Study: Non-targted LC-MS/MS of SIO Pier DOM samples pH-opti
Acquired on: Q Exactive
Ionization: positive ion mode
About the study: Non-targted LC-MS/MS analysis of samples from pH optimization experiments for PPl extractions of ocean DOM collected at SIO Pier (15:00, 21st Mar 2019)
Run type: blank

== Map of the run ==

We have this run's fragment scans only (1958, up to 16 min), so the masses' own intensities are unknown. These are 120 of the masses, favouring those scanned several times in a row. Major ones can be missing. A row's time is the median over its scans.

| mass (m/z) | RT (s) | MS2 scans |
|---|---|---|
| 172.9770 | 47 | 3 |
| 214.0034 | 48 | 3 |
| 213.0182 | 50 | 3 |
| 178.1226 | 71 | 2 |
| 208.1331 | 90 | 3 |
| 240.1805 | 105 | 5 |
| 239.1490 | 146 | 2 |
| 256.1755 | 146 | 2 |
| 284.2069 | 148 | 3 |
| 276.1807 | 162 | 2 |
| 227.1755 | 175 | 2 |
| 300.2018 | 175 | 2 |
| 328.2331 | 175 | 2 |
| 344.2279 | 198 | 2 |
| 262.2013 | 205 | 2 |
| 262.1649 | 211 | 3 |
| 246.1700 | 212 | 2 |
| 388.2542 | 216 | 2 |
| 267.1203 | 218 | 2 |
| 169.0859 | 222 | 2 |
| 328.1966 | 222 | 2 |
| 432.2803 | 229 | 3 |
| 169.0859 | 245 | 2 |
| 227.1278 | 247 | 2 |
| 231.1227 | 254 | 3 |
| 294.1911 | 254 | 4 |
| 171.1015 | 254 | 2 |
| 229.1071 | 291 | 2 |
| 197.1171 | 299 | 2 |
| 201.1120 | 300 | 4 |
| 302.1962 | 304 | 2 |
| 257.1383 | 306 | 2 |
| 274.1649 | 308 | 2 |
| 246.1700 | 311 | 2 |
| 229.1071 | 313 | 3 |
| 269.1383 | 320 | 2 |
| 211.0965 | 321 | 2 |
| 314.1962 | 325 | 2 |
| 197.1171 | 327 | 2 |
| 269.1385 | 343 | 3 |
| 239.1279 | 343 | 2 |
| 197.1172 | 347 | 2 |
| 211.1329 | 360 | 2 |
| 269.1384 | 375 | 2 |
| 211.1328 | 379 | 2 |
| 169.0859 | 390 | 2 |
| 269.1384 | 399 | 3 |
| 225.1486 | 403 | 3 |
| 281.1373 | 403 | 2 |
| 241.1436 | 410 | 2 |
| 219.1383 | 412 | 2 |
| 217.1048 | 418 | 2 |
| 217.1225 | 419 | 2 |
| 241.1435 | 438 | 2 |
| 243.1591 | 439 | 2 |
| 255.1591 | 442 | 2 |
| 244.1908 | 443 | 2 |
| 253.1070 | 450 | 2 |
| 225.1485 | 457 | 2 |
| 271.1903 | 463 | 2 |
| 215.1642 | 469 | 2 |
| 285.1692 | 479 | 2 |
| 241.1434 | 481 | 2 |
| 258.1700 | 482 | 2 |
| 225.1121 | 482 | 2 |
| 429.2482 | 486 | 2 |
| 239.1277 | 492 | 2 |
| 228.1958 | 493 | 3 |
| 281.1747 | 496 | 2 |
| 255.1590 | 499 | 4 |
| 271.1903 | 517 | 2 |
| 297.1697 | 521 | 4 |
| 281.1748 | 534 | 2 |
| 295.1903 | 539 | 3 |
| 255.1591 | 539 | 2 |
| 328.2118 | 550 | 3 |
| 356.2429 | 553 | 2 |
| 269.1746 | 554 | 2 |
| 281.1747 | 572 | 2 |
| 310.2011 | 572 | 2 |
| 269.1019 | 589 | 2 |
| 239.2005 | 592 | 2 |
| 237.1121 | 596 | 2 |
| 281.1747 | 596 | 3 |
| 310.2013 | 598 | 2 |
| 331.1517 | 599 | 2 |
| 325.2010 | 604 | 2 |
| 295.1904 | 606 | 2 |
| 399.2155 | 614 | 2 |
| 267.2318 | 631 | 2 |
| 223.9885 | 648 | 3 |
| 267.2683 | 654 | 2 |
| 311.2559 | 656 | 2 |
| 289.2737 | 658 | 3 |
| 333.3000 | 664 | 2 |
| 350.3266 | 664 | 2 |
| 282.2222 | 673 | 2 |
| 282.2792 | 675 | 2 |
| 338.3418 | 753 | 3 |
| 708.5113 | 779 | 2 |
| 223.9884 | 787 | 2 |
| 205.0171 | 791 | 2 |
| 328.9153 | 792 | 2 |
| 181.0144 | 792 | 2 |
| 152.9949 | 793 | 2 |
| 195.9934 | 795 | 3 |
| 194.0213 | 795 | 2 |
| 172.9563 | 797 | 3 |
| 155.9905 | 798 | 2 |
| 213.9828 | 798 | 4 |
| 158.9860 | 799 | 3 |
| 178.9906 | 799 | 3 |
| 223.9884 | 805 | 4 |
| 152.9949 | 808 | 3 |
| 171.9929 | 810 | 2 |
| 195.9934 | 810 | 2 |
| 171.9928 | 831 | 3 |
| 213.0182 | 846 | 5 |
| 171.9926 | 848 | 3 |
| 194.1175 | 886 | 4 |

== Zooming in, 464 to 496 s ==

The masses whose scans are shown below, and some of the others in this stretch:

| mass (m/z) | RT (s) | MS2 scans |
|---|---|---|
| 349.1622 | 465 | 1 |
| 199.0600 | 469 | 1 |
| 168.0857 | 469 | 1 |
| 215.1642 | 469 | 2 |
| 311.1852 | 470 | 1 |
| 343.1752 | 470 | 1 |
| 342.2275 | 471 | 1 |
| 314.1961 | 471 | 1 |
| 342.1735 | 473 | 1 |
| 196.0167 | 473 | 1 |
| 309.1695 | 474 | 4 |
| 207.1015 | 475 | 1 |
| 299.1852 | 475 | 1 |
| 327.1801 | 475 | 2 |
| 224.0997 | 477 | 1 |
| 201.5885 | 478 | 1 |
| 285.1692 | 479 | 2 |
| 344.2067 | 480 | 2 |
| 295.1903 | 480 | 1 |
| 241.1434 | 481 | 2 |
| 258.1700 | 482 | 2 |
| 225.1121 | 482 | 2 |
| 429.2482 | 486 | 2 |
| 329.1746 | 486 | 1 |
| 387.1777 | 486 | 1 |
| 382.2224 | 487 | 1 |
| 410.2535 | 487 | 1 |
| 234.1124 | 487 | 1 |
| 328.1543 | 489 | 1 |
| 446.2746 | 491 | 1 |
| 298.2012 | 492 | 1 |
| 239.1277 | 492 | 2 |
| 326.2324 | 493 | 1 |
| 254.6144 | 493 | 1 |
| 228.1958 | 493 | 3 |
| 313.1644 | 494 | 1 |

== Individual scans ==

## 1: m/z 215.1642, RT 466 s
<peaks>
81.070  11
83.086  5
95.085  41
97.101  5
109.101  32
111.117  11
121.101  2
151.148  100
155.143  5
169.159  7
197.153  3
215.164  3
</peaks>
C12H23O3+; most likely C12H22O3 as [M+H]+. No structure assigned.
Peak assignments:
- 81.070 = C6H9+ (C6H14O3 lost)
- 83.086 = C6H11+ (C6H12O3 lost)
- 95.085 = C7H11+ (C5H12O3 lost)
- 97.101 = C7H13+ (C5H10O3 lost)
- 109.101 = C8H13+ (C4H10O3 lost)
- 111.117 = C8H15+ (C4H8O3 lost)
- 151.148 = C11H19+ (CH2O2 + H2O lost)
- 155.143 = C10H19O+ (C2H4O2 lost)
- 169.159 = C11H21O+ (CH2O2 lost)
- 215.164 = C12H23O3+ precursor

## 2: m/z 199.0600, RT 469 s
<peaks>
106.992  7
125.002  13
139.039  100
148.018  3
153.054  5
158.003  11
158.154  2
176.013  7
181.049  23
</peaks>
C9H11O5+; most likely C9H10O5 as [M+H]+. No structure assigned.
Peak assignments:
- 139.039 = C7H7O3+ (C2H4O2 lost)
- 153.054 = C8H9O3+ (CH2O2 lost)
- 181.049 = C9H9O4+ (H2O lost)

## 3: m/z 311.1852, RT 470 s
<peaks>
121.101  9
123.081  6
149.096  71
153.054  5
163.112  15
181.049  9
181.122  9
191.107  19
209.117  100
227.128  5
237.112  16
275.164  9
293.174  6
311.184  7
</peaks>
Ion formula C17H27O5+; adduct and structure open.
Peak assignments:
- 121.101 = C9H13+ (C8H14O5 lost)
- 123.081 = C8H11O+ (C9H16O4 lost)
- 149.096 = C10H13O+ (C7H14O4 lost)
- 153.054 = C8H9O3+ (C9H18O2 lost)
- 163.112 = C11H15O+ (C6H12O4 lost)
- 181.049 = C9H9O4+ (C8H18O lost)
- 181.122 = C11H17O2+ (C6H10O3 lost)
- 191.107 = C12H15O2+ (C5H12O3 lost)
- 209.117 = C12H17O3+ (C5H10O2 lost)
- 227.128 = C12H19O4+ (C5H8O lost)
- 237.112 = C13H17O4+ (C4H10O lost)
- 275.164 = C17H23O3+ (2 H2O lost)
- 293.174 = C17H25O4+ (H2O lost)
- 311.184 = C17H27O5+ precursor

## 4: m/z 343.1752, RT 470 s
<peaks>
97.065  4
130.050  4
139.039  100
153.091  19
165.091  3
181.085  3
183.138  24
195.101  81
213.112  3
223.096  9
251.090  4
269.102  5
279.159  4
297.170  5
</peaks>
Best ion formula, uncertain: C17H27O7+.
Peak assignments:
- 139.039 = C7H7O3+
- 153.091 = C9H13O2+ (C8H14O5 lost)
- 183.138 = C11H19O2+ (C6H8O5 lost)
- 195.101 = C11H15O3+ (C6H12O4 lost)
- 223.096 = C12H15O4+ (C5H12O3 lost)
- 269.102 = C13H17O6+ (C4H10O lost)
- 279.159 = C16H23O4+ (CH2O2 + H2O lost)
- 297.170 = C16H25O5+ (CH2O2 lost)

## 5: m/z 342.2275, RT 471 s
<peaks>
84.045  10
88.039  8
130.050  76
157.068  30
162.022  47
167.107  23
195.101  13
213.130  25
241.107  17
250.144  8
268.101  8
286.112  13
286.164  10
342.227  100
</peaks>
Best ion formula, uncertain: C18H32NO5+.
Peak assignments:
- 84.045 = C4H6NO+
- 88.039 = C3H6NO2+
- 130.050 = C5H8NO3+
- 167.107 = C10H15O2+ (C8H17NO3 lost)
- 195.101 = C11H15O3+ (C7H17NO2 lost)
- 241.107 = C12H17O5+ (C6H15N lost)
- 286.164 = C14H24NO5+ (C4H8 lost)
- 342.227 = C18H32NO5+ precursor

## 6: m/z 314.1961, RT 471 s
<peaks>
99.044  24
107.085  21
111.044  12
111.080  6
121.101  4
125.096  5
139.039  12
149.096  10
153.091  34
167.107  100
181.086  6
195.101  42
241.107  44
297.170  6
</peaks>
Ion formula C16H28NO5+; adduct and structure open.
Peak assignments:
- 99.044 = C5H7O2+
- 107.085 = C8H11+
- 111.044 = C6H7O2+
- 111.080 = C7H11O+
- 121.101 = C9H13+ (C7H15NO5 lost)
- 125.096 = C8H13O+ (C8H15NO4 lost)
- 139.039 = C7H7O3+ (C9H21NO2 lost)
- 149.096 = C10H13O+ (C6H15NO4 lost)
- 153.091 = C9H13O2+ (C7H15NO3 lost)
- 167.107 = C10H15O2+ (C6H13NO3 lost)
- 181.086 = C10H13O3+ (C6H15NO2 lost)
- 195.101 = C11H15O3+ (C5H13NO2 lost)
- 241.107 = C12H17O5+ (C4H11N lost)
- 297.170 = C16H25O5+ (NH3 lost)

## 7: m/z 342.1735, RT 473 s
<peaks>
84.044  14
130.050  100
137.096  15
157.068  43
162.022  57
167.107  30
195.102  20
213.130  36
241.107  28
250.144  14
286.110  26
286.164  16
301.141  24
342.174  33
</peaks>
Best ion formula, uncertain: C17H28NO4S+.
Peak assignments:
- 84.044 = C4H6NO+
- 130.050 = C5H8NO3+
- 137.096 = C9H13O+
- 157.068 = C8H13OS+ (C9H15NO3 lost)
- 162.022 = C5H8NO3S+ (C12H20O lost)
- 167.107 = C10H15O2+ (C7H13NO2S lost)
- 195.102 = C11H15O3+ (C6H13NOS lost)
- 213.130 = C12H21OS+ (C5H7NO3 lost)
- 250.144 = C14H20NO3+ (C3H8OS lost)
- 286.110 = C13H20NO4S+ (C4H8 lost)
- 342.174 = C17H28NO4S+ precursor

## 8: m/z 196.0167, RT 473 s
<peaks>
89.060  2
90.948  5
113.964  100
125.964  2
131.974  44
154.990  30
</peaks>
Likely inorganic or metal-containing ion.

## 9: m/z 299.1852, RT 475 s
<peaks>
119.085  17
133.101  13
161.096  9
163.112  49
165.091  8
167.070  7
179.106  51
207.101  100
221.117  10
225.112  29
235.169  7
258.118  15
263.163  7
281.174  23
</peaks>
C16H27O5+; most likely C16H26O5 as [M+H]+. No structure assigned.
Peak assignments:
- 119.085 = C9H11+ (C7H16O5 lost)
- 133.101 = C10H13+ (C6H14O5 lost)
- 161.096 = C11H13O+
- 163.112 = C11H15O+ (C5H12O4 lost)
- 165.091 = C10H13O2+ (C6H14O3 lost)
- 167.070 = C9H11O3+ (C7H16O2 lost)
- 179.106 = C11H15O2+ (C5H12O3 lost)
- 221.117 = C13H17O3+
- 225.112 = C12H17O4+ (C4H10O lost)
- 235.169 = C15H23O2+ (CH2O2 + H2O lost)
- 263.163 = C16H23O3+ (2 H2O lost)
- 281.174 = C16H25O4+ (H2O lost)

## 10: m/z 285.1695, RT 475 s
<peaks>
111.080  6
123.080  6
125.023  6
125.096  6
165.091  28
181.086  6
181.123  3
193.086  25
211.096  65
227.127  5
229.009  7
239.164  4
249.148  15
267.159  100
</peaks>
C15H25O5+; most likely C15H24O5 as [M+H]+. No structure assigned.
Structure candidates for C15H24O5 [M+H]+, most likely first:
- Dihydroartemisinin, CC1CCC2C(C)C(O)OC3OC4(C)CCC1C32OO4, p=16%
- something else, p=84%
Peak assignments:
- 111.080 = C7H11O+ (C8H14O4 lost)
- 123.080 = C8H11O+ (C7H14O4 lost)
- 125.023 = C6H5O3+ (C9H20O2 lost)
- 125.096 = C8H13O+ (C7H12O4 lost)
- 165.091 = C10H13O2+ (C5H12O3 lost)
- 181.086 = C10H13O3+ (C5H12O2 lost)
- 211.096 = C11H15O4+ (C4H10O lost)
- 239.164 = C14H23O3+ (CH2O2 lost)
- 249.148 = C15H21O3+ (2 H2O lost)
- 267.159 = C15H23O4+ (H2O lost)

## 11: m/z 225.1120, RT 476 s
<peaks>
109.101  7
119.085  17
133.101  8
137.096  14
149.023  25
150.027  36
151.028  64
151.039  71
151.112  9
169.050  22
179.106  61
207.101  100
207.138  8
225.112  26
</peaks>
C12H17O4+; most likely C12H16O4 as [M+H]+. No structure assigned.
Peak assignments:
- 109.101 = C8H13+ (C4H4O4 lost)
- 119.085 = C9H11+ (C3H6O4 lost)
- 133.101 = C10H13+ (C2H4O4 lost)
- 137.096 = C9H13O+ (C3H4O3 lost)
- 151.039 = C8H7O3+ (C4H10O lost)
- 151.112 = C10H15O+ (C2H2O3 lost)
- 169.050 = C8H9O4+ (C4H8 lost)
- 179.106 = C11H15O2+ (CH2O2 lost)
- 207.101 = C12H15O3+ (H2O lost)
- 225.112 = C12H17O4+ precursor

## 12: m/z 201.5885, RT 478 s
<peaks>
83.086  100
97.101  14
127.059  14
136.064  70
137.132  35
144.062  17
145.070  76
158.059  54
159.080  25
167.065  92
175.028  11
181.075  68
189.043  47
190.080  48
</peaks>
No formula scored well. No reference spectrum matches.

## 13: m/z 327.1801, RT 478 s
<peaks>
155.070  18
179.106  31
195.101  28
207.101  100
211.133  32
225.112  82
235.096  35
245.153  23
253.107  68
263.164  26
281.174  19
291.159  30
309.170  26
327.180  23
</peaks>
Ion formula C17H27O6+; adduct and structure open.
Peak assignments:
- 155.070 = C8H11O3+ (C9H16O3 lost)
- 179.106 = C11H15O2+ (C6H12O4 lost)
- 195.101 = C11H15O3+ (C6H12O3 lost)
- 207.101 = C12H15O3+ (C5H12O3 lost)
- 211.133 = C12H19O3+ (C5H8O3 lost)
- 225.112 = C12H17O4+ (C5H10O2 lost)
- 245.153 = C16H21O2+
- 253.107 = C13H17O5+ (C4H10O lost)
- 263.164 = C16H23O3+ (CH2O2 + H2O lost)
- 281.174 = C16H25O4+ (CH2O2 lost)
- 291.159 = C17H23O4+ (2 H2O lost)
- 309.170 = C17H25O5+ (H2O lost)
- 327.180 = C17H27O6+ precursor

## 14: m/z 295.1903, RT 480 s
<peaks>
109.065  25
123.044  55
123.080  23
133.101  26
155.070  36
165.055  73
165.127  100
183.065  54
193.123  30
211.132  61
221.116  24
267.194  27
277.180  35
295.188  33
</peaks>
C17H27O4+; most likely C17H26O4 as [M+H]+. No structure assigned.
Peak assignments:
- 109.065 = C7H9O+ (C10H18O3 lost)
- 123.044 = C7H7O2+ (C10H20O2 lost)
- 123.080 = C8H11O+ (C9H16O3 lost)
- 133.101 = C10H13+ (C7H14O4 lost)
- 155.070 = C8H11O3+ (C9H16O lost)
- 165.055 = C9H9O3+ (C8H18O lost)
- 165.127 = C11H17O+ (C6H10O3 lost)
- 183.065 = C9H11O4+ (C8H16 lost)
- 193.123 = C12H17O2+ (C5H10O2 lost)
- 211.132 = C12H19O3+ (C5H8O lost)
- 221.116 = C13H17O3+ (C4H10O lost)
- 277.180 = C17H25O3+ (H2O lost)
- 295.188 = C17H27O4+ precursor

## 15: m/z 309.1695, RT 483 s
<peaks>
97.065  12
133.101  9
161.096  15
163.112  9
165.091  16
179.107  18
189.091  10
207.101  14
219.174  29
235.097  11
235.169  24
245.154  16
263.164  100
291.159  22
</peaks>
Ion formula C17H25O5+; adduct and structure open.
Peak assignments:
- 97.065 = C6H9O+
- 133.101 = C10H13+ (C7H12O5 lost)
- 161.096 = C11H13O+ (C6H12O4 lost)
- 163.112 = C11H15O+ (C6H10O4 lost)
- 165.091 = C10H13O2+ (C7H12O3 lost)
- 179.107 = C11H15O2+ (C6H10O3 lost)
- 189.091 = C12H13O2+ (C5H12O3 lost)
- 207.101 = C12H15O3+ (C5H10O2 lost)
- 219.174 = C15H23O+ (C2H2O4 lost)
- 235.097 = C13H15O4+ (C4H10O lost)
- 235.169 = C15H23O2+ (C2H2O3 lost)
- 245.154 = C16H21O2+ (CH2O2 + H2O lost)
- 263.164 = C16H23O3+ (CH2O2 lost)
- 291.159 = C17H23O4+ (H2O lost)

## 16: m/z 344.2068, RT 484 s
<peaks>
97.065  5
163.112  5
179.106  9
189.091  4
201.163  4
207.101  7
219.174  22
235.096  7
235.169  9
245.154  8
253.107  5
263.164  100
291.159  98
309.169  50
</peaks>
C17H30NO6+; most likely C17H26O6 as [M+NH4]+. No structure assigned.
Peak assignments:
- 97.065 = C6H9O+
- 163.112 = C11H15O+ (C6H15NO5 lost)
- 179.106 = C11H15O2+ (C6H15NO4 lost)
- 201.163 = C15H21+
- 219.174 = C15H23O+ (C2H7NO5 lost)
- 235.169 = C15H23O2+ (C2H7NO4 lost)
- 245.154 = C16H21O2+
- 263.164 = C16H23O3+
- 291.159 = C17H23O4+ (2 H2O + NH3 lost)
- 309.169 = C17H25O5+ (H2O + NH3 lost)

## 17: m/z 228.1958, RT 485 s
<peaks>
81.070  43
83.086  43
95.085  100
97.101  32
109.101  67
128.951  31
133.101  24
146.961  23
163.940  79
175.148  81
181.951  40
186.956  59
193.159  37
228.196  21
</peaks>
Ion formula C13H26NO2+; adduct and structure open.
Peak assignments:
- 81.070 = C6H9+ (C7H17NO2 lost)
- 83.086 = C6H11+ (C7H15NO2 lost)
- 95.085 = C7H11+ (C6H15NO2 lost)
- 97.101 = C7H13+ (C6H13NO2 lost)
- 109.101 = C8H13+ (C5H13NO2 lost)
- 133.101 = C10H13+
- 175.148 = C13H19+ (2 H2O + NH3 lost)
- 193.159 = C13H21O+ (H2O + NH3 lost)
- 228.196 = C13H26NO2+ precursor

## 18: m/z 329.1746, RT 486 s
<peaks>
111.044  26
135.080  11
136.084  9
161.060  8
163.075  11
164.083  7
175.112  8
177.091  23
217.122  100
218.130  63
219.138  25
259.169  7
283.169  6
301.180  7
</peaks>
Ion formula C20H25O4+; adduct and structure open.
Peak assignments:
- 111.044 = C6H7O2+
- 135.080 = C9H11O+ (C11H14O3 lost)
- 161.060 = C10H9O2+ (C10H16O2 lost)
- 163.075 = C10H11O2+ (C10H14O2 lost)
- 175.112 = C12H15O+ (C8H10O3 lost)
- 177.091 = C11H13O2+ (C9H12O2 lost)
- 217.122 = C14H17O2+ (C6H8O2 lost)
- 218.130 = C14H18O2+•
- 219.138 = C14H19O2+ (C6H6O2 lost)
- 259.169 = C17H23O2+ (C3H2O2 lost)
- 283.169 = C19H23O2+ (CH2O2 lost)
- 301.180 = C19H25O3+ (CO lost)

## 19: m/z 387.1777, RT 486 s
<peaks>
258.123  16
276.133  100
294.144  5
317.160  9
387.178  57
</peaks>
Best ion formula, uncertain: C20H28NaO6+.
Peak assignments:
- 258.123 = C14H19NaO3+•
- 276.133 = C14H21NaO4+•
- 387.178 = C20H28NaO6+ precursor

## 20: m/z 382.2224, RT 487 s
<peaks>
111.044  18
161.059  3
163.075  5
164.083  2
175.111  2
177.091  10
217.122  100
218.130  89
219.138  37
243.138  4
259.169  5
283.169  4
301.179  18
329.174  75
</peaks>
Best ion formula, uncertain: C20H32NO6+.
Peak assignments:
- 111.044 = C6H7O2+
- 163.075 = C10H11O2+
- 177.091 = C11H13O2+
- 217.122 = C14H17O2+ (C6H15NO4 lost)
- 218.130 = C14H18O2+•
- 219.138 = C14H19O2+ (C6H13NO4 lost)
- 259.169 = C17H23O2+ (C3H9NO4 lost)
- 283.169 = C19H23O2+
- 301.179 = C19H25O3+
- 329.174 = C20H25O4+ (2 H2O + NH3 lost)

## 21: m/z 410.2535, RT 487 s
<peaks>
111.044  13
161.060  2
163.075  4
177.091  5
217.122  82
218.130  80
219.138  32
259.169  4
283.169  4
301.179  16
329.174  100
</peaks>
Formula candidates: C22H36NO6+, score 0.89. Under C22H36NO6+: peaks explained: 329.174 C20H25O4+, 301.179 C19H25O3+, 259.169 C17H23O2+, 219.138 C14H19O2+, 217.122 C14H17O2+, 177.091 C11H13O2+, 111.044 C6H7O2+. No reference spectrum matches.

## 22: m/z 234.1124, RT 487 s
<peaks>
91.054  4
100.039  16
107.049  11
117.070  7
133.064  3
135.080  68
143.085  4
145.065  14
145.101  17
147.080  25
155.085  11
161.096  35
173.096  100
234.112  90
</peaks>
Level 3: related to the [M+H]+ ion of Metaxalone, Cc1cc(C)cc(OCC2CNC(=O)O2)c1, with +C (+12.0000 Da). (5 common, 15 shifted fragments) So [M+H]+ of C13H15NO3. The scaffold is a hypothesis.
Peak assignments:
- 91.054 = C7H7+ (C6H9NO3 lost)
- 100.039 = C4H6NO2+ (C9H10O lost)
- 107.049 = C7H7O+ (C6H9NO2 lost)
- 117.070 = C9H9+ (C4H7NO3 lost)
- 135.080 = C9H11O+ (C4H5NO2 lost)
- 143.085 = C11H11+ (C2H5NO3 lost)
- 145.065 = C10H9O+ (C3H7NO2 lost)
- 145.101 = C11H13+ (C2H3NO3 lost)
- 147.080 = C10H11O+ (C3H5NO2 lost)
- 155.085 = C12H11+ (CH5NO3 lost)
- 161.096 = C11H13O+ (C2H3NO2 lost)
- 173.096 = C12H13O+ (CH3NO2 lost)
- 234.112 = C13H16NO3+ precursor

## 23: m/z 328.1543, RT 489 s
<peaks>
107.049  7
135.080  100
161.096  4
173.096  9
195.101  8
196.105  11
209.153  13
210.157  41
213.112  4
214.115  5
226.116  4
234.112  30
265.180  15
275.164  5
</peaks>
C19H22NO4+; most likely C19H21NO4 as [M+H]+. No structure assigned.
Peak assignments:
- 107.049 = C7H7O+
- 135.080 = C9H11O+ (C10H11NO3 lost)
- 173.096 = C12H13O+ (C7H9NO3 lost)
- 195.101 = C11H15O3+ (C8H7NO lost)
- 213.112 = C11H17O4+ (C8H5N lost)
- 234.112 = C13H16NO3+ (C6H6O lost)

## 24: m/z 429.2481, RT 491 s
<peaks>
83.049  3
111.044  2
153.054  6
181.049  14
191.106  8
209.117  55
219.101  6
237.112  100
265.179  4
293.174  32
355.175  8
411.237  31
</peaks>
Ion formula C22H37O8+; adduct and structure open.
Peak assignments:
- 153.054 = C8H9O3+
- 181.049 = C9H9O4+
- 191.106 = C12H15O2+
- 209.117 = C12H17O3+
- 219.101 = C13H15O3+
- 237.112 = C13H17O4+ (C9H20O4 lost)
- 293.174 = C17H25O4+ (C5H12O4 lost)
- 355.175 = C18H27O7+ (C4H10O lost)
- 411.237 = C22H35O7+ (H2O lost)

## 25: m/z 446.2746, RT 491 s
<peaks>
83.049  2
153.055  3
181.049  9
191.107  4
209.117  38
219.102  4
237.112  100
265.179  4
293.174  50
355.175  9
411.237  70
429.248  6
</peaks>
C22H40NO8+; most likely C22H36O8 as [M+NH4]+. No structure assigned.
Peak assignments:
- 181.049 = C9H9O4+
- 191.107 = C12H15O2+
- 209.117 = C12H17O3+
- 237.112 = C13H17O4+
- 411.237 = C22H35O7+ (H2O + NH3 lost)
- 429.248 = C22H37O8+ (NH3 lost)

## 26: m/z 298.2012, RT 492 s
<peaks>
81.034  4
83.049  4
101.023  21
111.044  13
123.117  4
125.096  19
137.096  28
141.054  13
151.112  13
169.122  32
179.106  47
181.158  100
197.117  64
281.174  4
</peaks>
Ion formula C16H28NO4+; adduct and structure open.
Peak assignments:
- 83.049 = C5H7O+
- 101.023 = C4H5O3+ (C12H23NO lost)
- 111.044 = C6H7O2+ (C10H21NO2 lost)
- 123.117 = C9H15+ (C7H13NO4 lost)
- 125.096 = C8H13O+ (C8H15NO3 lost)
- 137.096 = C9H13O+ (C7H15NO3 lost)
- 141.054 = C7H9O3+ (C9H19NO lost)
- 151.112 = C10H15O+ (C6H13NO3 lost)
- 169.122 = C10H17O2+ (C6H11NO2 lost)
- 179.106 = C11H15O2+ (C5H13NO2 lost)
- 181.158 = C12H21O+ (C4H7NO3 lost)
- 197.117 = C11H17O3+ (C5H11NO lost)

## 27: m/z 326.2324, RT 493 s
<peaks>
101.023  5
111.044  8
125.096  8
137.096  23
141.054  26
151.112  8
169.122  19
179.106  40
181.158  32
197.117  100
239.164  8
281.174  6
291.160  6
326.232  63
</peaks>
Best ion formula, uncertain: C18H32NO4+.
Peak assignments:
- 101.023 = C4H5O3+
- 111.044 = C6H7O2+
- 125.096 = C8H13O+
- 137.096 = C9H13O+ (C9H19NO3 lost)
- 141.054 = C7H9O3+ (C11H23NO lost)
- 151.112 = C10H15O+ (C8H17NO3 lost)
- 169.122 = C10H17O2+ (C8H15NO2 lost)
- 179.106 = C11H15O2+ (C7H17NO2 lost)
- 181.158 = C12H21O+ (C6H11NO3 lost)
- 197.117 = C11H17O3+ (C7H15NO lost)
- 239.164 = C14H23O3+ (C4H9NO lost)
- 281.174 = C16H25O4+ (C2H7N lost)
- 326.232 = C18H32NO4+ precursor

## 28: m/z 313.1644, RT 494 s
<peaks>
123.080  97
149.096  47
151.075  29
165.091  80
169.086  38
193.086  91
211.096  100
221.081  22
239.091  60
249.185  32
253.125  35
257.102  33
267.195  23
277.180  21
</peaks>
C16H25O6+; most likely C16H24O6 as [M+H]+. No structure assigned.
Peak assignments:
- 123.080 = C8H11O+ (C8H14O5 lost)
- 149.096 = C10H13O+ (C6H12O5 lost)
- 151.075 = C9H11O2+ (C7H14O4 lost)
- 165.091 = C10H13O2+ (C6H12O4 lost)
- 169.086 = C9H13O3+ (C7H12O3 lost)
- 193.086 = C11H13O3+ (C5H12O3 lost)
- 211.096 = C11H15O4+ (C5H10O2 lost)
- 239.091 = C12H15O5+ (C4H10O lost)
- 257.102 = C12H17O6+ (C4H8 lost)

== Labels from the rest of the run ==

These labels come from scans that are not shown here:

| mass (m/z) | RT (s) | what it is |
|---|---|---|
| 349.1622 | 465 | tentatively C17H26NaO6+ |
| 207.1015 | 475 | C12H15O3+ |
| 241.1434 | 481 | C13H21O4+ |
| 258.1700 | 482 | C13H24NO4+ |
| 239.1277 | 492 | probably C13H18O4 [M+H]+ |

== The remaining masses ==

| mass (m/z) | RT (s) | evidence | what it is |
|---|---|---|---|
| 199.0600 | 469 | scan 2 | probably C9H10O5 [M+H]+ |
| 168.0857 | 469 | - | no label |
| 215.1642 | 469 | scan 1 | probably C12H22O3 [M+H]+ |
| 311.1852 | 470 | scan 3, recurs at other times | C17H27O5+ (perhaps background, or a peak's tail) |
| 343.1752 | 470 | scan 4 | tentatively C17H27O7+ |
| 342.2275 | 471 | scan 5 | tentatively C18H32NO5+ |
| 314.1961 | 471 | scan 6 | C16H28NO5+ |
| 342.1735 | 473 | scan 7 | tentatively C17H28NO4S+ |
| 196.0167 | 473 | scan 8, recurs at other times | probably an inorganic or metal-containing ion (perhaps background, or a peak's tail) |
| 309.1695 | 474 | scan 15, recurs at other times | C17H25O5+ (perhaps background, or a peak's tail) |
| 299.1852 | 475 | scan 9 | probably C16H26O5 [M+H]+ |
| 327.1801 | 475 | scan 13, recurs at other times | C17H27O6+ (perhaps background, or a peak's tail) |
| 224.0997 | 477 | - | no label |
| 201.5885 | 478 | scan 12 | no label |
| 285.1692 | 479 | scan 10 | probably C15H24O5 [M+H]+ |
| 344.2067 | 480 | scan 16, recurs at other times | probably C17H26O6 [M+NH4]+ (perhaps background, or a peak's tail) |
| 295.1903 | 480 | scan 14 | probably C17H26O4 [M+H]+ |
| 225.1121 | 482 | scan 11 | probably C12H16O4 [M+H]+ |
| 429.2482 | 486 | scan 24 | C22H37O8+ |
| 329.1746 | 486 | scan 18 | C20H25O4+ |
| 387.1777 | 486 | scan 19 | tentatively C20H28NaO6+ |
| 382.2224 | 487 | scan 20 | tentatively C20H32NO6+ |
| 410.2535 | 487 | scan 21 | no label |
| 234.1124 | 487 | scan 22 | probably C13H15NO3 [M+H]+ |
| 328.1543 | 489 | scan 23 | probably C19H21NO4 [M+H]+ |
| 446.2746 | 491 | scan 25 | probably C22H36O8 [M+NH4]+ |
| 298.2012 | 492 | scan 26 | C16H28NO4+ |
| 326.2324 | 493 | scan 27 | tentatively C18H32NO4+ |
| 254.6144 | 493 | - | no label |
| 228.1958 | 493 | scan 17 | C13H26NO2+ |
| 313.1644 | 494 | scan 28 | probably C16H24O6 [M+H]+ |